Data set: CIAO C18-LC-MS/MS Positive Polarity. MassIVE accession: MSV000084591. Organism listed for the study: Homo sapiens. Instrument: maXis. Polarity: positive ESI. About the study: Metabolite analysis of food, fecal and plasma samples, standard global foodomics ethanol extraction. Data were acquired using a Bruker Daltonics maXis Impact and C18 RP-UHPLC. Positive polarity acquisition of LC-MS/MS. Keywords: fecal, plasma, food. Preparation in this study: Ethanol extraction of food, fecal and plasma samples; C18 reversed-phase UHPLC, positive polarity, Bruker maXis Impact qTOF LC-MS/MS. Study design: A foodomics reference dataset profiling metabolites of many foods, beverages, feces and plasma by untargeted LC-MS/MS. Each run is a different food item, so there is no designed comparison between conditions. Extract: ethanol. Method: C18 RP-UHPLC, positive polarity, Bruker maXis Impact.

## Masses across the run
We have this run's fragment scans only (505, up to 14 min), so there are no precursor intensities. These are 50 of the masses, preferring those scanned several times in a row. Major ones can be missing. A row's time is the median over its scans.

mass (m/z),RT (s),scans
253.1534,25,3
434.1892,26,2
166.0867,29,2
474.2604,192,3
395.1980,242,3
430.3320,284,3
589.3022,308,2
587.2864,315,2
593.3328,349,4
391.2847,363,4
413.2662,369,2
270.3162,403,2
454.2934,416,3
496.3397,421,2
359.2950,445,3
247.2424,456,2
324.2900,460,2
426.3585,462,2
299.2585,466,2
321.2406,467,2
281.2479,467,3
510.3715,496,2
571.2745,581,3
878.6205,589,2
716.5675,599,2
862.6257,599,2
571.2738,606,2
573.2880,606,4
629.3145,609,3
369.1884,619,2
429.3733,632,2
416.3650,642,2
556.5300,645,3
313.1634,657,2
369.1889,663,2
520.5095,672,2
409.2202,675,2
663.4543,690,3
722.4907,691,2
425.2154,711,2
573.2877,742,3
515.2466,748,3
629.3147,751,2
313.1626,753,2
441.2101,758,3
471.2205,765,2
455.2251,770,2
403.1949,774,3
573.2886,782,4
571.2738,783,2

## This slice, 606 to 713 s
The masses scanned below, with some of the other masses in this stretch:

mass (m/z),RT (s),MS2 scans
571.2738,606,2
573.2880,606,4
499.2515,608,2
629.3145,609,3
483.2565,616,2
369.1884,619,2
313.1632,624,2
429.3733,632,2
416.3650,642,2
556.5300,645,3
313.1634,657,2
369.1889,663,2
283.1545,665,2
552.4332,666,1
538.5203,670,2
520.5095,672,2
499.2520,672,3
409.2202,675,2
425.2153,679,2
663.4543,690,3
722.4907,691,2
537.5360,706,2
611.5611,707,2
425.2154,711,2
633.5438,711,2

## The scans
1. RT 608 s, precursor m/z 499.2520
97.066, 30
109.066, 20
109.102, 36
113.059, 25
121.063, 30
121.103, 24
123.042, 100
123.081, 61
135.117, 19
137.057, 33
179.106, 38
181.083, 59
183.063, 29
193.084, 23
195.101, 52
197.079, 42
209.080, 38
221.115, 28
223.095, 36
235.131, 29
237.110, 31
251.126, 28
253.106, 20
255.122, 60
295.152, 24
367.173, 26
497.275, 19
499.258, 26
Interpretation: Tentative composition C23H40NaO10+. Estimated probability 0.56.
Peak assignments:
97.066 C6H9O+
109.066 C7H9O+
109.102 C8H13+
113.059 C4H10NaO2+
121.063 C6H10NaO+
135.117 C10H15+
183.063 C7H12NaO4+
193.084 C9H14NaO3+
221.115 C11H18NaO3+
223.095 C10H16NaO4+
235.131 C12H20NaO3+
251.126 C12H20NaO4+
253.106 C11H18NaO5+
295.152 C14H24NaO5+
367.173 C17H28NaO7+ loss of C6H12O3
499.258 precursor

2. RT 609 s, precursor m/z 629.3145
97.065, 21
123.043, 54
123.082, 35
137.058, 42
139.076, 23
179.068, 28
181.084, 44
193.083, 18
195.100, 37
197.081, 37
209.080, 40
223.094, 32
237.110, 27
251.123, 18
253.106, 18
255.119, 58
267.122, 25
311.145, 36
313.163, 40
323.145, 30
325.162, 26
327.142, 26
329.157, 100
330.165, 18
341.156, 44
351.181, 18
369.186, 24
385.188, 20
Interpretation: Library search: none. Formula: undetermined.

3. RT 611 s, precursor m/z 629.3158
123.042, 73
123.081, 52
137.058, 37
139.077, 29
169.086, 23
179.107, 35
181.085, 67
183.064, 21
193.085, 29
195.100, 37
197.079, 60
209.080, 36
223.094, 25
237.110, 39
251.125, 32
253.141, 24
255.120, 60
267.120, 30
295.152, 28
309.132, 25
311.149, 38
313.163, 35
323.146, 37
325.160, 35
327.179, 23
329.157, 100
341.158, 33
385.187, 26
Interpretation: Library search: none. Formula: undetermined.

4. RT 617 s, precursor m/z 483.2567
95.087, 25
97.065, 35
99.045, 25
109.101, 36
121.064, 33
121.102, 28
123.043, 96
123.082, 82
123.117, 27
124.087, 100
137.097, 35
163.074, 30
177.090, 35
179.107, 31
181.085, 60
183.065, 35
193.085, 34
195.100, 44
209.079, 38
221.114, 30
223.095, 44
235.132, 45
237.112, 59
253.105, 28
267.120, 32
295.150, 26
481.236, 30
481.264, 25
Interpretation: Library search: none. Formula: undetermined. Fragments with one fitting formula: 124.087 C6H10N3+, 123.117 C9H15+, 99.045 C5H7O2+, 97.065 C6H9O+.

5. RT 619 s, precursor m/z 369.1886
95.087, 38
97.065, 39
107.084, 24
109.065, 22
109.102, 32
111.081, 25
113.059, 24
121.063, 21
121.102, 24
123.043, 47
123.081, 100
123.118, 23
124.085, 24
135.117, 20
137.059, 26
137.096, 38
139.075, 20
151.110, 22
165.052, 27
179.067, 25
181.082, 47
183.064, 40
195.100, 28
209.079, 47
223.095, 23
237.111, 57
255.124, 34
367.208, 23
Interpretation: Tentative composition C17H30NaO7+. This ion alone may not settle the call. Estimated probability 0.79.
Peak assignments:
95.087 C7H11+
97.065 C6H9O+
109.065 C7H9O+
109.102 C8H13+
111.081 C7H11O+
113.059 C6H9O2+
121.063 C6H10NaO+
123.118 C9H15+
135.117 C10H15+
139.075 C8H11O2+
151.110 C8H16NaO+
183.064 C7H12NaO4+ loss of C10H18O3
223.095 C10H16NaO4+ loss of C7H14O3

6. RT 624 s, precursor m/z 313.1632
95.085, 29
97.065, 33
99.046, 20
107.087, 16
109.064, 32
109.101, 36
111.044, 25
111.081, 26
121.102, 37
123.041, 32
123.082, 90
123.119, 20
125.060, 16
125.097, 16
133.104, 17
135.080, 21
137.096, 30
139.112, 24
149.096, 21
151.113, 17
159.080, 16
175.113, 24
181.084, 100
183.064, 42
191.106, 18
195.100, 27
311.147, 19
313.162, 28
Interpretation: Tentative composition C16H25O6+. This spectrum alone may not be enough to confirm it.

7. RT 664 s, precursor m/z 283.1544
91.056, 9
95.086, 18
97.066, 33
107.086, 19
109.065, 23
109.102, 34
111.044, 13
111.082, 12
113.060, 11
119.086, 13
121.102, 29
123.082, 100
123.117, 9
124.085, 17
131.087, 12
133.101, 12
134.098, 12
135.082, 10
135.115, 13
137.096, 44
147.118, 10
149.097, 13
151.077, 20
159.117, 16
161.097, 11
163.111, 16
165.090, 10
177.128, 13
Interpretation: Likely artemisinin, CC1CCC2C(C)C(=O)OC3OC4(C)CCC1C32OO4 (C15H22O5, [M+H]+). Estimated probability 0.72.
Peak assignments:
95.086 C7H11+ loss of C8H12O5
97.066 C6H9O+ loss of C9H14O4
107.086 C8H11+ loss of C7H12O5
109.065 C7H9O+ loss of C8H14O4
109.102 C8H13+ loss of C7H10O5
111.044 C6H7O2+ loss of C9H16O3
113.060 C6H9O2+ loss of C9H14O3
119.086 C9H11+ loss of C6H12O5
123.117 C9H15+ loss of C6H8O5
131.087 C10H11+ loss of C5H12O5
133.101 C10H13+ loss of C5H10O5
149.097 C10H13O+ loss of C5H10O4
151.077 C9H11O2+ loss of C6H12O3
159.117 C12H15+ loss of C3H8O5
161.097 C11H13O+ loss of C4H10O4
177.128 C12H17O+ loss of C3H6O4
Ranked candidates for C15H22O5 [M+H]+:
artemisinin, CC1CCC2C(C)C(=O)OC3OC4(C)CCC1C32OO4: 0.72
CC1CCC2CC(=O)OC3(C)OC4(C)CCC1C23OO4: 0.05
CC1CCC23OOC(C)(O2)C2OC3(C1)C(C)C(=O)C2C: 0.04
CC1COC2OC3(C)CCC4C(C)C(=O)CC1C24OO3: 0.03
something else: 0.16

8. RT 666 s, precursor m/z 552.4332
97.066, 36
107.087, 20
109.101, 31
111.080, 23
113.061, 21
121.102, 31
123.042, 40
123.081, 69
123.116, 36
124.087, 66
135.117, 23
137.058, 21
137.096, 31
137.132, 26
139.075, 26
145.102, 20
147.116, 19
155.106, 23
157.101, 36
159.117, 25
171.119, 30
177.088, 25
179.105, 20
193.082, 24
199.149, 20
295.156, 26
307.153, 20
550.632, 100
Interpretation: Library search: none. Formula: undetermined. Fragments with one fitting formula: 145.102 C11H13+, 135.117 C10H15+, 124.087 C6H10N3+, 109.101 C8H13+, 107.087 C8H11+, 97.066 C6H9O+.

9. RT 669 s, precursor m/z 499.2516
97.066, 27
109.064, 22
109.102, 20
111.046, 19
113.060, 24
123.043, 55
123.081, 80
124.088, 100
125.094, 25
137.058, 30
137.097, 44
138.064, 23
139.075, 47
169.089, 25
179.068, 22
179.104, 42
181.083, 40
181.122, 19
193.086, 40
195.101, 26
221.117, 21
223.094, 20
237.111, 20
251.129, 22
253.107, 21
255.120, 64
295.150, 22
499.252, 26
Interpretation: Tentative composition C23H40NaO10+. Estimated probability 0.56.
Peak assignments:
109.064 C7H9O+
109.102 C8H13+
113.060 C6H9O2+
179.068 C8H12NaO3+
193.086 C11H13O3+
223.094 C10H16NaO4+
251.129 C14H19O4+
253.107 C13H17O5+
499.252 precursor

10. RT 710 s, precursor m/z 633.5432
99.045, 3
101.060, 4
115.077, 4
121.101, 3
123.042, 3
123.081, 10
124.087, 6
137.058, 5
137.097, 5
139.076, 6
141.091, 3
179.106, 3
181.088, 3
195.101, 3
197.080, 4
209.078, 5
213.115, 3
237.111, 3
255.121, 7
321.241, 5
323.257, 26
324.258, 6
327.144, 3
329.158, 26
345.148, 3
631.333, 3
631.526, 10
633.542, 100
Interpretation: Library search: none. Formula: undetermined. Fragments with one fitting formula: 124.087 C6H10N3+, 115.077 C6H11O2+, 101.060 C5H9O2+, 99.045 C5H7O2+.

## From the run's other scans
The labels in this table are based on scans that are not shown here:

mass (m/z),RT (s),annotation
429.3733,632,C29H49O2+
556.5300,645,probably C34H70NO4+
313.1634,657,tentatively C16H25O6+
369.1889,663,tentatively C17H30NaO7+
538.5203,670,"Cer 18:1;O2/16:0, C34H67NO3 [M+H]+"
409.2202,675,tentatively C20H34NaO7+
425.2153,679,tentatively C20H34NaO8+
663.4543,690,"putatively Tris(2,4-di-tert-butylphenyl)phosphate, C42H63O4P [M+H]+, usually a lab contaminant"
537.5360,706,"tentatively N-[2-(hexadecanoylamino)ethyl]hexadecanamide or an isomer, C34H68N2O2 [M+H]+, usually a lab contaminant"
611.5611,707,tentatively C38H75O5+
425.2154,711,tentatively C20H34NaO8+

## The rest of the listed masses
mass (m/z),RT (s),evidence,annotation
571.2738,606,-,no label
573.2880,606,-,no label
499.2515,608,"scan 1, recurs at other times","tentatively C23H40NaO10+ (perhaps background, or a peak's tail)"
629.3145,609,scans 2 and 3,no label
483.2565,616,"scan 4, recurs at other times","no label (perhaps background, or a peak's tail)"
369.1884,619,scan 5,tentatively C17H30NaO7+
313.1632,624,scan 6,tentatively C16H25O6+
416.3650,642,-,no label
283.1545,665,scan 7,"likely artemisinin, C15H22O5 [M+H]+"
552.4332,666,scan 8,no label
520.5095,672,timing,probably [M+H-H2O]+ of the molecule that gives 538.5203 (Cer 18:1;O2/16:0)
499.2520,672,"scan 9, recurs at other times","tentatively C23H40NaO10+ (perhaps background, or a peak's tail)"
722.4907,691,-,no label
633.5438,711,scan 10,no label

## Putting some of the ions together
- At 670 s, 2 masses probably come from one molecule, Cer 18:1;O2/16:0 (C34H67NO3): 538.5203 [M+H]+ and 520.5095 [M+H-H2O]+.